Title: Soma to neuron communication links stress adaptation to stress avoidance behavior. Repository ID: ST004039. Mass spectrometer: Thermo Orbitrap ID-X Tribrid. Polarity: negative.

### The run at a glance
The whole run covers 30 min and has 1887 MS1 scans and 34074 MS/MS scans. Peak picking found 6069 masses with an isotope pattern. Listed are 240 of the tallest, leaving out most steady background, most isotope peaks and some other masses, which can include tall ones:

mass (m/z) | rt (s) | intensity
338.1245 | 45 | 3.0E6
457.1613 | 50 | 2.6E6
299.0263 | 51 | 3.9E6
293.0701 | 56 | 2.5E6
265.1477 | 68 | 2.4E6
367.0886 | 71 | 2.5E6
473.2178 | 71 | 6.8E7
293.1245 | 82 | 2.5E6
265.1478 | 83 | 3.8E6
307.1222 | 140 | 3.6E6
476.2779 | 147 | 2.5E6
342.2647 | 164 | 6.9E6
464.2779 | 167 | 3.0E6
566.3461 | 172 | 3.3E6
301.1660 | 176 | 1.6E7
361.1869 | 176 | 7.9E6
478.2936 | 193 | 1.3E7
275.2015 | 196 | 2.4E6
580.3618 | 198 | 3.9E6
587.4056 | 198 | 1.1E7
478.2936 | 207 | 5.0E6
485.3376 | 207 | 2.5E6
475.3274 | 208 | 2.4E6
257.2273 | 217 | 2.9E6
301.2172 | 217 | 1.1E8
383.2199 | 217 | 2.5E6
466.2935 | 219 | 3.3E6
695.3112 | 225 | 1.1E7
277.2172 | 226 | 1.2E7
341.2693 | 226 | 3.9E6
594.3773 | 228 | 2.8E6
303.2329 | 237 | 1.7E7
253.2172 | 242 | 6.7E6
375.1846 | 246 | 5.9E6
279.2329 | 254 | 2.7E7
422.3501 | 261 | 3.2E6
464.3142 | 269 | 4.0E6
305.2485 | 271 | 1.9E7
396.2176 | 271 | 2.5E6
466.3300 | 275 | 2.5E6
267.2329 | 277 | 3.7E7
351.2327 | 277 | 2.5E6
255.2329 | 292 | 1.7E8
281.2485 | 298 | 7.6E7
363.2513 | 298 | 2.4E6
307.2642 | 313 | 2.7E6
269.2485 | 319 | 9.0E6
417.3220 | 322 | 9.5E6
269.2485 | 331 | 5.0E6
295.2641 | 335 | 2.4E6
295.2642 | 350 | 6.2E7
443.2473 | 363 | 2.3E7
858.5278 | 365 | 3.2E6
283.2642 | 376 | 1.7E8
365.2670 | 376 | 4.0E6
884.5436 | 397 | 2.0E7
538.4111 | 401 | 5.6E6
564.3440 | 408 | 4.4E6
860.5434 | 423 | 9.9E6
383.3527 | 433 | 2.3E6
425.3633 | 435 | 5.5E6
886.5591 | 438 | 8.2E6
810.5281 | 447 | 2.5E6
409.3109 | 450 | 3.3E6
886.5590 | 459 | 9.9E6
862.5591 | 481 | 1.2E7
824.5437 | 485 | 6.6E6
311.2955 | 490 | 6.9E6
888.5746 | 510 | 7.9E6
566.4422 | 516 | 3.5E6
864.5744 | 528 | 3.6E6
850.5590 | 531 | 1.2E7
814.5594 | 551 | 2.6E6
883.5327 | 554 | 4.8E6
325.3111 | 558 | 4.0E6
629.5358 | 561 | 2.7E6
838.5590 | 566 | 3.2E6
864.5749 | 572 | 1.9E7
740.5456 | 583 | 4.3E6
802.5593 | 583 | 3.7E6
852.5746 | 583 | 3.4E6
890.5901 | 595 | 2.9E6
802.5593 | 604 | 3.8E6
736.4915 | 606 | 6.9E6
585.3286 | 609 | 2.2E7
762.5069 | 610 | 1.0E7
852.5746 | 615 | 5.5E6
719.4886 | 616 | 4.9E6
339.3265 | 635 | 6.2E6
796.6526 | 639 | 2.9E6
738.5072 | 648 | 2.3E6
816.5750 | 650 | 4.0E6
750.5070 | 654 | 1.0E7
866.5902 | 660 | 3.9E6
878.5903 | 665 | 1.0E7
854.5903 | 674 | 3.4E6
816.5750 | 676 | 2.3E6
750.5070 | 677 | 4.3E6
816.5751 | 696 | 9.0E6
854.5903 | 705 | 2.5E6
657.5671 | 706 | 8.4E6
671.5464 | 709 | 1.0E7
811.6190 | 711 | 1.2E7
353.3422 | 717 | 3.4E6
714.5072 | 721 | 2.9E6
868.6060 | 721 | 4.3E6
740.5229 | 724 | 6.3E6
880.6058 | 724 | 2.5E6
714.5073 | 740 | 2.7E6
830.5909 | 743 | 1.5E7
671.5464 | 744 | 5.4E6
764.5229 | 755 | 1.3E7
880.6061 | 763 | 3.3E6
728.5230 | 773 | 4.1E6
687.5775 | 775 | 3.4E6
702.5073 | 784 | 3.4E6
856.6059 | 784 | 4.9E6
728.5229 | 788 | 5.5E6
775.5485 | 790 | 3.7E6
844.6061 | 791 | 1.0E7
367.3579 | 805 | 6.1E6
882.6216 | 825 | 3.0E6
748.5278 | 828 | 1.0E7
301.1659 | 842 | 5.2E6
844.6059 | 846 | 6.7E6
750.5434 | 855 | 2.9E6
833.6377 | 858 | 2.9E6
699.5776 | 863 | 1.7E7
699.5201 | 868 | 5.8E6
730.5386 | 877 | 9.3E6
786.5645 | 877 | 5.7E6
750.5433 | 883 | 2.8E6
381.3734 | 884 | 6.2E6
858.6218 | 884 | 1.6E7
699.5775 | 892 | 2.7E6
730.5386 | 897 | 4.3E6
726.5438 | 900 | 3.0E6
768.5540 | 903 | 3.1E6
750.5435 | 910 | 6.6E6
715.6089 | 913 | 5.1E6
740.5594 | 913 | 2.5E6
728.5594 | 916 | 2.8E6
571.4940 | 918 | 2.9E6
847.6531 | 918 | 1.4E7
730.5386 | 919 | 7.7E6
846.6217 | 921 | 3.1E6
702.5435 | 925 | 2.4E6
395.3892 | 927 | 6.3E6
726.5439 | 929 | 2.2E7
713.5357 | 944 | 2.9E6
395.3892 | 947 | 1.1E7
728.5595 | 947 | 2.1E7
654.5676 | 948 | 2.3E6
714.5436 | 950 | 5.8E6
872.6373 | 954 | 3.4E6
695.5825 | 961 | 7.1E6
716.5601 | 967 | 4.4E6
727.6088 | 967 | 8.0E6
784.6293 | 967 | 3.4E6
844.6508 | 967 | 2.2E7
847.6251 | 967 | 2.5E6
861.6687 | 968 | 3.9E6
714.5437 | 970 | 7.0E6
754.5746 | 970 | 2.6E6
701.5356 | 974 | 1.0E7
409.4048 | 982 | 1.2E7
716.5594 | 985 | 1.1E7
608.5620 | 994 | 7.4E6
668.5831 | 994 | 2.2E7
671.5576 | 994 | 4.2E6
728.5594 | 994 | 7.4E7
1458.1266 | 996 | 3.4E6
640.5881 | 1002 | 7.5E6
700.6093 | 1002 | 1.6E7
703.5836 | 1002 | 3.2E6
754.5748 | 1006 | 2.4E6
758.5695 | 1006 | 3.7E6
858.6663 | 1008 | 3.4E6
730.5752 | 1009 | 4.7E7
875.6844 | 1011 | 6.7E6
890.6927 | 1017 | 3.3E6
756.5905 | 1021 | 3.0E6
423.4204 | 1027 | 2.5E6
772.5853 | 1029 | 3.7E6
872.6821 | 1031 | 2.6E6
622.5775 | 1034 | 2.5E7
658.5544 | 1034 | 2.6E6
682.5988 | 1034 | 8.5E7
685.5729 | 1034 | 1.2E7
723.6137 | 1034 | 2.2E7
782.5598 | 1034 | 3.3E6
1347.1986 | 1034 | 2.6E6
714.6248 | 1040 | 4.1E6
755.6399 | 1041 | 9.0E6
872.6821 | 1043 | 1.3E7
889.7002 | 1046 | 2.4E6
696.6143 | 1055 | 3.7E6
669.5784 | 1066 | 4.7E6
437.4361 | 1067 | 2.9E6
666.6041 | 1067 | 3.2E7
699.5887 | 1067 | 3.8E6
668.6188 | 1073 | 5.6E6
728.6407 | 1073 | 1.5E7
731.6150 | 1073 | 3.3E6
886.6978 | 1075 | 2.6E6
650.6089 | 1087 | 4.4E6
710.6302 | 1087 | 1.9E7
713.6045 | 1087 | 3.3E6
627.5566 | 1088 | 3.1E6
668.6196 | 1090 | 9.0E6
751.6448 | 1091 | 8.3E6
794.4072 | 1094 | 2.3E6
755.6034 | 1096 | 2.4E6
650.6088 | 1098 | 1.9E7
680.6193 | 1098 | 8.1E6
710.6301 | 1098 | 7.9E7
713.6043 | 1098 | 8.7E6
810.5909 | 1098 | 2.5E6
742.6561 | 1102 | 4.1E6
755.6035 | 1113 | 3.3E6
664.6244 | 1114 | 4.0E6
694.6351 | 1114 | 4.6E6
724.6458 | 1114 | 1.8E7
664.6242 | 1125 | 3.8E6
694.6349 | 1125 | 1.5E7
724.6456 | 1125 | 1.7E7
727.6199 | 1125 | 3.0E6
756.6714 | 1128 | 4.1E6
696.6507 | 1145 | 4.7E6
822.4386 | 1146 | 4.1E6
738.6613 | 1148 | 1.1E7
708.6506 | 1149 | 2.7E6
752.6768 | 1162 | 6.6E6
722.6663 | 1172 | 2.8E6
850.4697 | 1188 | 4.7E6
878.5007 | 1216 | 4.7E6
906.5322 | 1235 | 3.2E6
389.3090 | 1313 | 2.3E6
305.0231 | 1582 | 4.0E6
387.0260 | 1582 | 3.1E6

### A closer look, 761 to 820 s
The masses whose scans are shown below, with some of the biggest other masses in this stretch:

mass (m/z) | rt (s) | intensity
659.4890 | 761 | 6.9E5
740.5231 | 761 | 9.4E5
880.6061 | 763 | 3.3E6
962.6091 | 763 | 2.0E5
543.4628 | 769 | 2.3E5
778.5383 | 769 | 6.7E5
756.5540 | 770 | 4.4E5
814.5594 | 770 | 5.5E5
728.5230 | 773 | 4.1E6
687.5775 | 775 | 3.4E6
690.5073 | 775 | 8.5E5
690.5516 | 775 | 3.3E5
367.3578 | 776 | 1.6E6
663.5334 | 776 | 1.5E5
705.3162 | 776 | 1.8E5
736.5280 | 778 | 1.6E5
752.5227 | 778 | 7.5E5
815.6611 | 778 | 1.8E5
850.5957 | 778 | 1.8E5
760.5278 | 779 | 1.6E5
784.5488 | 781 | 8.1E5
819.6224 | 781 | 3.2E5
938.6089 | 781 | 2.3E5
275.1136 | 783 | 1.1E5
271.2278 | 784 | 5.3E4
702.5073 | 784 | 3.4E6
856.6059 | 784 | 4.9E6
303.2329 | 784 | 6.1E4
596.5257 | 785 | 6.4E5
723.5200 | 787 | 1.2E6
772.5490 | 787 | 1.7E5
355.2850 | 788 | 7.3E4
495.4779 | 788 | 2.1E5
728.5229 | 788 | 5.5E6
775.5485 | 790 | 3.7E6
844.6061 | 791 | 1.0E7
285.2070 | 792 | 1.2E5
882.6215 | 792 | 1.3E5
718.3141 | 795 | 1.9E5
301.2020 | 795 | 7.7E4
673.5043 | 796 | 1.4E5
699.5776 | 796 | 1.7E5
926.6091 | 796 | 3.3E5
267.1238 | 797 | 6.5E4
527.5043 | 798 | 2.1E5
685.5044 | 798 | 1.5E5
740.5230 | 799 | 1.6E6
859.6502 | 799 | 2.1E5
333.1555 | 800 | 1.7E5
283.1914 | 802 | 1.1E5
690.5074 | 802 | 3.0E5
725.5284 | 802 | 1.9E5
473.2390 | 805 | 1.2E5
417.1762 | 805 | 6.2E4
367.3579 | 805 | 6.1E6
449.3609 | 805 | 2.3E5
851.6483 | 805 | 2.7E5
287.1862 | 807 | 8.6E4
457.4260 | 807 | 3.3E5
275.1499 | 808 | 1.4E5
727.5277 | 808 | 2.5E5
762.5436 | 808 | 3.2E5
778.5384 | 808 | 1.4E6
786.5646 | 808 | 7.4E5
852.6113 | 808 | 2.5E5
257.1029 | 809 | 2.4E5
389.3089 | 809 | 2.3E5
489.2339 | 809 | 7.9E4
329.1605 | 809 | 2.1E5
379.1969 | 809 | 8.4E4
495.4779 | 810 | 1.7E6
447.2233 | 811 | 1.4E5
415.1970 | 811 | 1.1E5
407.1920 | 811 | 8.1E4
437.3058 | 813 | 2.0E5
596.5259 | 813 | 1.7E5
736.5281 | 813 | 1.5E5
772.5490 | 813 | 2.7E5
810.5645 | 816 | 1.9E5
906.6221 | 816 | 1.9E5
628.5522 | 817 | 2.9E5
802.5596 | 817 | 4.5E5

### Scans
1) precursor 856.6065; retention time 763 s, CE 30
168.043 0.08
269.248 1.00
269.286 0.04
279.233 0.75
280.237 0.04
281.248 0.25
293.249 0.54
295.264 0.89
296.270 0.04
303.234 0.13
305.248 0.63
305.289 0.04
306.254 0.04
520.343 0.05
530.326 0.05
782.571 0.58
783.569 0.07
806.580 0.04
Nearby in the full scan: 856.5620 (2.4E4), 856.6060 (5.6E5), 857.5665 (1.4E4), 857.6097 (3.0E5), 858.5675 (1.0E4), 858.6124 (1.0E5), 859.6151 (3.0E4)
Lipid: PC 37:3 (C45H84NO8P, [M+CH3COO]-).
Peak assignments:
- 168.043 C4H11NO4P-
- 269.248 C17H33O2-
- 279.233 C18H31O2-
- 281.248 C18H33O2-
- 293.249 C19H33O2-
- 295.264 C19H35O2-
- 303.234 C20H31O2-
- 305.248 C20H33O2-
- 530.326 C27H49NO7P-
- 782.571 C44H81NO8P- (C3H6O2 lost)

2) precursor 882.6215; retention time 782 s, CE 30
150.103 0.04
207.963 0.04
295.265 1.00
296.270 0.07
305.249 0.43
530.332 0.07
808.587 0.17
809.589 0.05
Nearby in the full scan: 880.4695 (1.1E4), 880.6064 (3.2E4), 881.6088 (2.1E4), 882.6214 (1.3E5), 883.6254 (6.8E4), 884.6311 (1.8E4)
PC 19:1_20:3, C47H86NO8P, [M+CH3COO]-; phosphatidylcholine by its class-specific fragments.
Peak assignments:
- 295.265 C19H35O2-
- 305.249 C20H33O2-
- 808.587 C46H83NO8P- (C3H6O2 lost)

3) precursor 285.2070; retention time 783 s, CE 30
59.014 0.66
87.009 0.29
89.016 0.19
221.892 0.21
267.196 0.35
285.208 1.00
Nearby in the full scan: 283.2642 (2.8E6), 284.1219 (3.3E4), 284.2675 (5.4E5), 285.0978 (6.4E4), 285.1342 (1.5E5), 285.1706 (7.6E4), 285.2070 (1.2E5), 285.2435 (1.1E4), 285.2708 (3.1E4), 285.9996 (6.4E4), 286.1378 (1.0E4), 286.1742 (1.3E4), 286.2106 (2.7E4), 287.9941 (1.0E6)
C16H29O4-; most likely C16H30O4 as [M-H]-. No structure assigned. The spectrum may be mixed.
Peak assignments:
- 59.014 C2H3O2-
- 87.009 C3H3O3-
- 267.196 C16H27O3- (H2O lost)
- 285.208 precursor

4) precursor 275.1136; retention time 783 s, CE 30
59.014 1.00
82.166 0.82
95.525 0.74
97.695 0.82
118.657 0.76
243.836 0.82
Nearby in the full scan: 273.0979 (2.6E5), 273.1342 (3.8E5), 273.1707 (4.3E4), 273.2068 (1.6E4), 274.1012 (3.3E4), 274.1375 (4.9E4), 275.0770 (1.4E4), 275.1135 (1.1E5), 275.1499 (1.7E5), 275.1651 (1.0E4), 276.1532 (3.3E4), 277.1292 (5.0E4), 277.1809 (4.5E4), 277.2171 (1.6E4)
The ion is C12H19O7-. This scan alone may not settle the call. Much of the strong signal is not assigned to this ion. The spectrum may be mixed.

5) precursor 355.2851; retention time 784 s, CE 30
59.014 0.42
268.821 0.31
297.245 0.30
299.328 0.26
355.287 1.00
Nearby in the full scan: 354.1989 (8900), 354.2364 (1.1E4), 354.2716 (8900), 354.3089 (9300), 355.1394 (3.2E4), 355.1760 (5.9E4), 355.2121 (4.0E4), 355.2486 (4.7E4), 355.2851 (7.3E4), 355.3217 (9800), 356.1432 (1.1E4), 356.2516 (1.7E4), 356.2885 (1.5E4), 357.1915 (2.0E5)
The ion is C21H39O4-. The spectrum may be mixed.

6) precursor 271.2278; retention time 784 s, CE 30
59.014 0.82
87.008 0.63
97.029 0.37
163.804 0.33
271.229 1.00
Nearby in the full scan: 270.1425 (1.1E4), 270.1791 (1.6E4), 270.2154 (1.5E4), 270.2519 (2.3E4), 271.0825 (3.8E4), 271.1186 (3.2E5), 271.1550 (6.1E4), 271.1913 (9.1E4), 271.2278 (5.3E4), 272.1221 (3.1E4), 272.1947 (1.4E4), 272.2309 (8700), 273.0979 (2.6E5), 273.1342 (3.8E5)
Tentatively 3-Hydroxyhexadecanoic acid, CCCCCCCCCCCCCC(O)CC(=O)O or a related isomer (C16H32O3, [M-H]-). The spectrum may be mixed.
Peak assignments:
- 59.014 C2H3O2-
- 87.008 C3H3O3-
- 97.029 C5H5O2-
- 271.229 precursor
Structure candidates for C16H32O3 [M-H]-, most likely first:
- 3-Hydroxyhexadecanoic acid, CCCCCCCCCCCCCC(O)CC(=O)O 0.38
- other 0.62

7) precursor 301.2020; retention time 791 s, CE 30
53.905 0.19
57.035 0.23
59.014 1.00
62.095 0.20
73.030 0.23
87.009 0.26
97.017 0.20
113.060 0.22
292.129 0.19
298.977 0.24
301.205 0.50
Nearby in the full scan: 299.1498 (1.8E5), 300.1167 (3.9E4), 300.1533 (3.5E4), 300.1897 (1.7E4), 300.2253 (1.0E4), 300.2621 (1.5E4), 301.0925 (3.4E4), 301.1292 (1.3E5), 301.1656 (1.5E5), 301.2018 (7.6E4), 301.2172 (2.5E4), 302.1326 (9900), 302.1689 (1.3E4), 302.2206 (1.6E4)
Candidate ion formulas, none certain: C16H29O5-, score 0.68. If C16H29O5-: peaks explained: 113.060 C6H9O2-, 87.009 C3H3O3-, 73.030 C3H5O2-, 59.014 C2H3O2-, 57.035 C3H5O-. The spectrum may be mixed.

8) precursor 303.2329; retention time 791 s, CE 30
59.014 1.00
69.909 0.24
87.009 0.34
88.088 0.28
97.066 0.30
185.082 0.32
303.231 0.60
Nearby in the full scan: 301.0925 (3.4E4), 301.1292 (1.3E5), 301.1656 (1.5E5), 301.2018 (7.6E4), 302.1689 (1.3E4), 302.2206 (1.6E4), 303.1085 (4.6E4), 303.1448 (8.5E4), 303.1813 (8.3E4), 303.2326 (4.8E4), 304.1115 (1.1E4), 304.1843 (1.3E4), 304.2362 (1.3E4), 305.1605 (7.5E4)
Ion formula probably C20H31O2-. May be an in-source fragment. The spectrum may be mixed.
Peak assignments:
- 59.014 C2H3O2-
- 97.066 C6H9O-
- 303.231 precursor

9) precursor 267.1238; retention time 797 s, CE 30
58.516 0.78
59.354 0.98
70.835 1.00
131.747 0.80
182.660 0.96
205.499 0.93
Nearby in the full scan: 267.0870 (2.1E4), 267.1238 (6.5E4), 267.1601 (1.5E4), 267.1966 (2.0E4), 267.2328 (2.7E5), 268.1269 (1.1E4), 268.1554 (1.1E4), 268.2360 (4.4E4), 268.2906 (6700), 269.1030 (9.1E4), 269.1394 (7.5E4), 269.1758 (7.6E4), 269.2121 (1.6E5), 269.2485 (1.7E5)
Ion formula probably C14H19O5-. This ion alone may not settle the call. The spectrum may be mixed.

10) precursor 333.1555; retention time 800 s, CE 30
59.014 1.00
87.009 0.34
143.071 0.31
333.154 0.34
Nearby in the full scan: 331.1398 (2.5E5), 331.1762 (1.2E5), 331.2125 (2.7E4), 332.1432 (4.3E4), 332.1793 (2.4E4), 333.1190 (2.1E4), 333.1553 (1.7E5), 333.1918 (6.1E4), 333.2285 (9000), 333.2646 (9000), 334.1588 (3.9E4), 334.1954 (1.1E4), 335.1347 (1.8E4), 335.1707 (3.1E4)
Ion formula probably C15H25O8-.
Peak assignments:
- 59.014 C2H3O2-
- 87.009 C3H3O3-
- 143.071 C7H11O3-
- 333.154 precursor

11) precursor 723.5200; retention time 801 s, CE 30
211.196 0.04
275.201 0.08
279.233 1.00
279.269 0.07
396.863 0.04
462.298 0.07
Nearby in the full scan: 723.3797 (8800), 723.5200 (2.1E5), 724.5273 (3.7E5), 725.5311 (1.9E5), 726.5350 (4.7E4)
No annotation.

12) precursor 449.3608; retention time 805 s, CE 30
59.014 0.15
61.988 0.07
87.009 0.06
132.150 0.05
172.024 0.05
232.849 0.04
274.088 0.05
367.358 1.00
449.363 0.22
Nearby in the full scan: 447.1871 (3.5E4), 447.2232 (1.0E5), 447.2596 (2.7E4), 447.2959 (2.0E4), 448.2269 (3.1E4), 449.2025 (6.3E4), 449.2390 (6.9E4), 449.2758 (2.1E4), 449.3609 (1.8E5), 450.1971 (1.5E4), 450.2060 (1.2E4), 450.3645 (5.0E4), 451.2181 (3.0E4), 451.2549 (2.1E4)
Unassigned.

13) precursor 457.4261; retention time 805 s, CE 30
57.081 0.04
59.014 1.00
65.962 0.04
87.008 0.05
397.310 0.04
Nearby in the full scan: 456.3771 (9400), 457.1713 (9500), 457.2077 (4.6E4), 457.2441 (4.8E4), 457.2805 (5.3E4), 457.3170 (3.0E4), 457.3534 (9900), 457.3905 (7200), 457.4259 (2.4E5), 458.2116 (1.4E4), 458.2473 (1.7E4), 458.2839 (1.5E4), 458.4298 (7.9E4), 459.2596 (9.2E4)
Ion formula probably C28H57O4-.
Peak assignments:
- 59.014 C2H3O2-
- 87.008 C3H3O3-

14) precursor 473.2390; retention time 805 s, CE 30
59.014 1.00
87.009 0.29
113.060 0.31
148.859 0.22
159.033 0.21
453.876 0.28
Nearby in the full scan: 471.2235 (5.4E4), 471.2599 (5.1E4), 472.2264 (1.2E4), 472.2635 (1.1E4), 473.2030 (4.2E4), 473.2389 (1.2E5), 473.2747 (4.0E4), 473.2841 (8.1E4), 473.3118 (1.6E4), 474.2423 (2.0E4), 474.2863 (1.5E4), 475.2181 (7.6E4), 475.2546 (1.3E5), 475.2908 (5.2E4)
Ion formula probably C23H37O10-. This ion alone may not settle the call. The spectrum may be mixed.
Peak assignments:
- 59.014 C2H3O2-
- 87.009 C3H3O3-
- 113.060 C6H9O2-

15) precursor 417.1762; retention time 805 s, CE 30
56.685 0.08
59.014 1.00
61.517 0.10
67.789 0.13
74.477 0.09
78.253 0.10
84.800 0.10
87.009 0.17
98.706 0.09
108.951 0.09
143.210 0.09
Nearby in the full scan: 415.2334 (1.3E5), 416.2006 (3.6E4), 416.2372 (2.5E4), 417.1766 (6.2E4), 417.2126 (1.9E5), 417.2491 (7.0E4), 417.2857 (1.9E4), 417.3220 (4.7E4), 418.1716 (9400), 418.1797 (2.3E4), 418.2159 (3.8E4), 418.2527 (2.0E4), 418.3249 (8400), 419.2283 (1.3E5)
The ion is C19H29O10-. The spectrum may be mixed.
Peak assignments:
- 59.014 C2H3O2-
- 87.009 C3H3O3-

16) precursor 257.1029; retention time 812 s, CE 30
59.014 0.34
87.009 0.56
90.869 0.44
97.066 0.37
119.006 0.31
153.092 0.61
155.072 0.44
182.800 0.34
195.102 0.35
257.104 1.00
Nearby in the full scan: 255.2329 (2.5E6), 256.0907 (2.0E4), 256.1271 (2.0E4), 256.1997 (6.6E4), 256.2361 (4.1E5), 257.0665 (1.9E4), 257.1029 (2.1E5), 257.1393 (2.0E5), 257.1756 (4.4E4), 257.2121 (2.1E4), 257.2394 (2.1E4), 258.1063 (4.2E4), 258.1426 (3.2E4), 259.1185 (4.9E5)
Ion formula probably C12H17O6-. The spectrum may be mixed.
Peak assignments:
- 59.014 C2H3O2-
- 87.009 C3H3O3-
- 97.066 C6H9O-
- 153.092 C9H13O2-
- 155.072 C8H11O3-
- 195.102 C11H15O3- (CH2O3 lost)
- 257.104 precursor

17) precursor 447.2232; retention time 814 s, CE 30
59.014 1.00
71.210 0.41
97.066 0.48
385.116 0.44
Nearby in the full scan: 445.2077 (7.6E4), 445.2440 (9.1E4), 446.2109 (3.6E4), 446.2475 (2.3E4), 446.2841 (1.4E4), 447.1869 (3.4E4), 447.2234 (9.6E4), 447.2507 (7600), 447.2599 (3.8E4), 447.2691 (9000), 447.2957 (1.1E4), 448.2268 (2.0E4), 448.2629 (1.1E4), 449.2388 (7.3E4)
The ion is C21H35O10-. The spectrum may be mixed.
Peak assignments:
- 59.014 C2H3O2-
- 97.066 C6H9O-

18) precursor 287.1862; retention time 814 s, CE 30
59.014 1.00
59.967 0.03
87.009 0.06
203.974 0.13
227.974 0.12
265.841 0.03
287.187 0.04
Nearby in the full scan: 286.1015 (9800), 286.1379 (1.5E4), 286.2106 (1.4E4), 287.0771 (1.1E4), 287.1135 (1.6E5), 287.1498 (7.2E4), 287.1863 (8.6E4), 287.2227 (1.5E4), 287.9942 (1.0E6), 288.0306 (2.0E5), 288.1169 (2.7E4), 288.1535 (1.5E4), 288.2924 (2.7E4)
Ion formula probably C15H27O5-. This ion alone may not settle the call. The spectrum may be mixed.
Peak assignments:
- 59.014 C2H3O2-
- 87.009 C3H3O3-
- 287.187 precursor

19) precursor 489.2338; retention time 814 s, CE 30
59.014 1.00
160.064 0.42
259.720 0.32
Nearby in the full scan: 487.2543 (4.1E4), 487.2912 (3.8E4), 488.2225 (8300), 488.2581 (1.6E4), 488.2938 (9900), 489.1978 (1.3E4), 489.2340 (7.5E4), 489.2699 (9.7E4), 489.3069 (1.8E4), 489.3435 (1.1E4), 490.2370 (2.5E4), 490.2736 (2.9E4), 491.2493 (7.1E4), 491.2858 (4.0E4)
Ion formula probably C23H37O11-. This scan alone may not settle the call. The spectrum may be mixed.
Peak assignments:
- 59.014 C2H3O2-

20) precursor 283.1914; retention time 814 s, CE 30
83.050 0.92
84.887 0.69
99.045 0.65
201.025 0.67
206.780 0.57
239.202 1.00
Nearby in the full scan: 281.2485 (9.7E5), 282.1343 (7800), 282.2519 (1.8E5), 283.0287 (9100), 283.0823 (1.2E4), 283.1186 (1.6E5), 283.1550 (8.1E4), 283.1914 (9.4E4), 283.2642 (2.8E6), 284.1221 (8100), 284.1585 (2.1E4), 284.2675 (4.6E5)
The ion is C16H27O4-. This scan alone may not settle the call. The spectrum may be mixed.
Peak assignments:
- 83.050 C5H7O-
- 99.045 C5H7O2-
- 239.202 C15H27O2- (CO2 lost)

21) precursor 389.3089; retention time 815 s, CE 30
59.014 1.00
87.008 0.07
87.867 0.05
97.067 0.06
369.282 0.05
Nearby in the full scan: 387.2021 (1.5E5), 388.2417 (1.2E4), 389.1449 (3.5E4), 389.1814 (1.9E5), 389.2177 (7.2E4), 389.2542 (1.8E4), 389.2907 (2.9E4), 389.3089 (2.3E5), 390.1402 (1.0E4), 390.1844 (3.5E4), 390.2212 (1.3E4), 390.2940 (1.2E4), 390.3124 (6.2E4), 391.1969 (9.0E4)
Candidate ion formulas, none certain: C22H45O3S-, score 0.44. The spectrum may be mixed.

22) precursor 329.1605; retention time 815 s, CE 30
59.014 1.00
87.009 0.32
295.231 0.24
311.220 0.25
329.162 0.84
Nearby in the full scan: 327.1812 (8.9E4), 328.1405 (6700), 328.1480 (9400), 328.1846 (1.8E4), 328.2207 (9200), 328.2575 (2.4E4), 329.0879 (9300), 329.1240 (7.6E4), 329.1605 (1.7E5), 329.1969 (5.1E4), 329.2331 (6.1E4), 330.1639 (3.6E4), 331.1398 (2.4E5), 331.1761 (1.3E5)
Ion formula probably C16H25O7-. This scan alone may not settle the call. The spectrum may be mixed.
Peak assignments:
- 59.014 C2H3O2-
- 87.009 C3H3O3-
- 329.162 precursor

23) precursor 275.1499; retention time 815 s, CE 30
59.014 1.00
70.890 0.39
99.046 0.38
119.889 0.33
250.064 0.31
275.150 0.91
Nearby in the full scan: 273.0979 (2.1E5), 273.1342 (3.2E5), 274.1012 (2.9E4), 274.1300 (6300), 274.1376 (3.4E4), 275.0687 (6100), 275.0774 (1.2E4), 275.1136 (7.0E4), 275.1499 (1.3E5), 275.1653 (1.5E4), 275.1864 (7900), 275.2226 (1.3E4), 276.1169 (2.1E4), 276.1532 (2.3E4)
Ion formula probably C13H23O6-.
Peak assignments:
- 59.014 C2H3O2-
- 99.046 C5H7O2-
- 275.150 precursor

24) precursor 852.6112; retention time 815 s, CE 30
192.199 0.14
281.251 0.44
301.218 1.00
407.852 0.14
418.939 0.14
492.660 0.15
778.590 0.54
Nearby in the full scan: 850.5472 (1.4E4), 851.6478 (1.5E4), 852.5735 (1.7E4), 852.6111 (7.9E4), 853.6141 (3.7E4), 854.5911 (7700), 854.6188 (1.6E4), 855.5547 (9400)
The ion is C48H87NO9P-. Likely class: Glycerophospholipids. This scan alone may not settle the call.
Peak assignments:
- 301.218 C20H29O2-
- 778.590 C46H83O7P-•

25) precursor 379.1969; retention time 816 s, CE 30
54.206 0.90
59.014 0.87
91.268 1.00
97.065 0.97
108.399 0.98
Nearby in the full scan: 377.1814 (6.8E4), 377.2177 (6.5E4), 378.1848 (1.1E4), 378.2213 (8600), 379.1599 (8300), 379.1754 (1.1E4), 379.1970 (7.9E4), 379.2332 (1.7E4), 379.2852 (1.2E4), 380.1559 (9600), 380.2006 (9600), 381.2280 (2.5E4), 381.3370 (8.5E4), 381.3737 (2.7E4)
Ion formula probably C17H31O9-. This scan alone may not settle the call. Much of the strong signal is not assigned to this ion.

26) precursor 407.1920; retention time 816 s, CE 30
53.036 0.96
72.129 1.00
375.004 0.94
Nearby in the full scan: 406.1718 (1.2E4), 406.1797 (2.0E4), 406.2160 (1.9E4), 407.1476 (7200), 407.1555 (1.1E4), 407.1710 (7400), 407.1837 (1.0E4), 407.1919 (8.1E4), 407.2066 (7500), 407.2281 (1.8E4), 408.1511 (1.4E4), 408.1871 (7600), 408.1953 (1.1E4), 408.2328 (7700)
Ion formula probably C18H31O10-. This scan alone may not settle the call. Much of the strong signal is not assigned to this ion.

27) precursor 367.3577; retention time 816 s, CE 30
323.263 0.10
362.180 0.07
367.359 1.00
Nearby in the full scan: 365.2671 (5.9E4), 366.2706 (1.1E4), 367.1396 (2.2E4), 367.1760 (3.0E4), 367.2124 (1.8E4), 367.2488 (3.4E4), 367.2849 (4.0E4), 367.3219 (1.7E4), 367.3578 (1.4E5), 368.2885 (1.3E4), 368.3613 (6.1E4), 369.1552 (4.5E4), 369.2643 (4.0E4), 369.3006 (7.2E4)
Ion formula probably C24H47O2-. This scan alone may not settle the call. The spectrum may be mixed.

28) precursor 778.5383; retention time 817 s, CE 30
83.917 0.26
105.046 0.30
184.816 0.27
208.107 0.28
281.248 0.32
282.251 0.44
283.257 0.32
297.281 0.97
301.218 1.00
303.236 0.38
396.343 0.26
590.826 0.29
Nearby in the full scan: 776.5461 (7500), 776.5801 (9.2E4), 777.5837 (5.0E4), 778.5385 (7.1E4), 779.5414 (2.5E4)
The ion is C44H77NO8P-. This scan alone may not settle the call.

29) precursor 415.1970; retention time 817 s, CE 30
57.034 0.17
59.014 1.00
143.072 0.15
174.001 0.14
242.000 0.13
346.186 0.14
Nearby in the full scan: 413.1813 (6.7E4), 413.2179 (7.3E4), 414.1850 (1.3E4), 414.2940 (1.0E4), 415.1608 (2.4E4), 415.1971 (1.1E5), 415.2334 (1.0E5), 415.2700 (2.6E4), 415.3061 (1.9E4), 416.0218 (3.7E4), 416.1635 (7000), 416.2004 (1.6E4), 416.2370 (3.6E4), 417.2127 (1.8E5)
Ion formula probably C20H31O9-. This scan alone may not settle the call. The spectrum may be mixed.
Peak assignments:
- 57.034 C3H5O-
- 59.014 C2H3O2-
- 143.072 C7H11O3-

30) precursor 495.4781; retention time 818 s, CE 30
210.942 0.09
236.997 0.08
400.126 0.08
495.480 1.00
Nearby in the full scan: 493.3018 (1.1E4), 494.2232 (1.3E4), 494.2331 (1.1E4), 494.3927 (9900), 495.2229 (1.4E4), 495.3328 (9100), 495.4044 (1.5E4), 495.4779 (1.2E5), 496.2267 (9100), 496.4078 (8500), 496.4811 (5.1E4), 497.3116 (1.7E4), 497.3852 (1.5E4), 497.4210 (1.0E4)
Ion formula probably C32H63O3-. This scan alone may not settle the call.

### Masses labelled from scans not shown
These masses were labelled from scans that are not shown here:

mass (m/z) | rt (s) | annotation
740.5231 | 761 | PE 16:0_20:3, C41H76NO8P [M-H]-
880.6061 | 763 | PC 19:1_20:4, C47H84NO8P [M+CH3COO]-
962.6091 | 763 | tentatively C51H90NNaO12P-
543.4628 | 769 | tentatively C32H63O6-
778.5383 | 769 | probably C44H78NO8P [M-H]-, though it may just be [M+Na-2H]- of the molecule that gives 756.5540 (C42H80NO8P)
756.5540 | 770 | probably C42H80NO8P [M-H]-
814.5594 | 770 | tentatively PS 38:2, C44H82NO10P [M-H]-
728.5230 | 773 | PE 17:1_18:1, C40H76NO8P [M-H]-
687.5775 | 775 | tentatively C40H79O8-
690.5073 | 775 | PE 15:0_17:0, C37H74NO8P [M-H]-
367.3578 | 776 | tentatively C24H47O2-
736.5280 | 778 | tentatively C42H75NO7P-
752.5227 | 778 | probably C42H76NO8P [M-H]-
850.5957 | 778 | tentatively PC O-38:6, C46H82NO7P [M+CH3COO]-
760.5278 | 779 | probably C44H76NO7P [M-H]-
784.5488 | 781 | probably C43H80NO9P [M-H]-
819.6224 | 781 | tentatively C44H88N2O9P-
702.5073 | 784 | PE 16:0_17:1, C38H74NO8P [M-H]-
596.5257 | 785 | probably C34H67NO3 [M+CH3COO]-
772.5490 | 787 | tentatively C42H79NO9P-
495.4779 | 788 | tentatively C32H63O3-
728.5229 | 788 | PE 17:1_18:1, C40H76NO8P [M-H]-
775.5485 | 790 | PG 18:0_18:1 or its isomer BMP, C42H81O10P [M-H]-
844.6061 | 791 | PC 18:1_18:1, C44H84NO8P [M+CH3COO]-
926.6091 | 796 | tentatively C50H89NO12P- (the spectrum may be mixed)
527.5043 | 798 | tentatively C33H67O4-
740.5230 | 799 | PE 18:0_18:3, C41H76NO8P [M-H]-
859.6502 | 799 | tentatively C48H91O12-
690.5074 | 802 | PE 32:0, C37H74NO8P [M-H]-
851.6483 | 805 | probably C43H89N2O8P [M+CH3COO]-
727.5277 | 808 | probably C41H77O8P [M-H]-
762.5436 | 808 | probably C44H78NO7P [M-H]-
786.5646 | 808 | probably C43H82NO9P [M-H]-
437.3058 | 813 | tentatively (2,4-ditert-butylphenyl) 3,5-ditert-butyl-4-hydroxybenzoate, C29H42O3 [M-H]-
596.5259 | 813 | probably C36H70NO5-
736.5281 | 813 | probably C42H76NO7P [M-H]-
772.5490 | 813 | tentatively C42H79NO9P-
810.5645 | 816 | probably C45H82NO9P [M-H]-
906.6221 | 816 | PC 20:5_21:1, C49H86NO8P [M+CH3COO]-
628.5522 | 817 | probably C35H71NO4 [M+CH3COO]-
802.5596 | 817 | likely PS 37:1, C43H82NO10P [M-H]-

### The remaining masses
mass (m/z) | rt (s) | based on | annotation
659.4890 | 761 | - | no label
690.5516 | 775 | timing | probably [M+NO3]- of the molecule that gives 687.5775 (tentatively C38H76O6)
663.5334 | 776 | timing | probably [M+Cl]- of the molecule that gives 687.5775 (tentatively C38H76O6)
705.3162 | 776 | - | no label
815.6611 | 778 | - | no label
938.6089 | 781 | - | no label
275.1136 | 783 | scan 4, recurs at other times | probably C12H19O7- (the spectrum may be mixed) (perhaps background, or a peak's tail)
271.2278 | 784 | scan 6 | tentatively 3-Hydroxyhexadecanoic acid or an isomer, C16H32O3 [M-H]- (the spectrum may be mixed)
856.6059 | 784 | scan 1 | PC 37:3, C45H84NO8P [M+CH3COO]-
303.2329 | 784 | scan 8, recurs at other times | tentatively C20H31O2- (the spectrum may be mixed) (perhaps background, or a peak's tail)
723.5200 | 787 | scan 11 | no label
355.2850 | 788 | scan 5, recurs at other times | probably C21H39O4- (the spectrum may be mixed) (perhaps background, or a peak's tail)
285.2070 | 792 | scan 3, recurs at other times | probably C16H30O4 [M-H]- (the spectrum may be mixed) (perhaps background, or a peak's tail)
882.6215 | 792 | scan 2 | PC 19:1_20:3, C47H86NO8P [M+CH3COO]-
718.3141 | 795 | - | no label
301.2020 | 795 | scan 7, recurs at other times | no label (perhaps background, or a peak's tail)
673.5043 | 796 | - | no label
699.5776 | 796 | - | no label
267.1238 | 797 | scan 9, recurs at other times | tentatively C14H19O5- (the spectrum may be mixed) (perhaps background, or a peak's tail)
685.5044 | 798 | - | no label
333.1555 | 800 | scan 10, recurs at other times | tentatively C15H25O8- (perhaps background, or a peak's tail)
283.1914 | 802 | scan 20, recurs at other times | probably C16H27O4- (the spectrum may be mixed) (perhaps background, or a peak's tail)
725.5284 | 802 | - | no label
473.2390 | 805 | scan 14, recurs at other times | tentatively C23H37O10- (the spectrum may be mixed) (perhaps background, or a peak's tail)
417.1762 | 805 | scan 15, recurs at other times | C19H29O10- (the spectrum may be mixed) (perhaps background, or a peak's tail)
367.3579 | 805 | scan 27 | tentatively C24H47O2- (the spectrum may be mixed)
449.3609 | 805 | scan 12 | no label
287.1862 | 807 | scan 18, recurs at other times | tentatively C15H27O5- (the spectrum may be mixed) (perhaps background, or a peak's tail)
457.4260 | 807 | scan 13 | tentatively C28H57O4-
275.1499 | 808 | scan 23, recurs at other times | tentatively C13H23O6- (perhaps background, or a peak's tail)
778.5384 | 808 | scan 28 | probably C44H77NO8P-
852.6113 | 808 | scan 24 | probably C48H87NO9P-
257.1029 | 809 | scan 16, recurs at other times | tentatively C12H17O6- (the spectrum may be mixed) (perhaps background, or a peak's tail)
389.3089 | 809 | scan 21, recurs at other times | no label (perhaps background, or a peak's tail)
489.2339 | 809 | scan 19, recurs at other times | tentatively C23H37O11- (the spectrum may be mixed) (perhaps background, or a peak's tail)
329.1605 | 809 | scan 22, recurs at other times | tentatively C16H25O7- (the spectrum may be mixed) (perhaps background, or a peak's tail)
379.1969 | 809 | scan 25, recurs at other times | tentatively C17H31O9- (the spectrum may be mixed) (perhaps background, or a peak's tail)
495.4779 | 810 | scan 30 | tentatively C32H63O3-
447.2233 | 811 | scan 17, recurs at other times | C21H35O10- (the spectrum may be mixed) (perhaps background, or a peak's tail)
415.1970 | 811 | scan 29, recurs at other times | tentatively C20H31O9- (the spectrum may be mixed) (perhaps background, or a peak's tail)
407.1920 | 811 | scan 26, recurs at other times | tentatively C18H31O10- (the spectrum may be mixed) (perhaps background, or a peak's tail)

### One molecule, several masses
- At 775 s, 3 masses probably come from one molecule, C38H76O6: 687.5775 [M+CH3COO]-, 663.5334 [M+Cl]- and 690.5516 [M+NO3]-.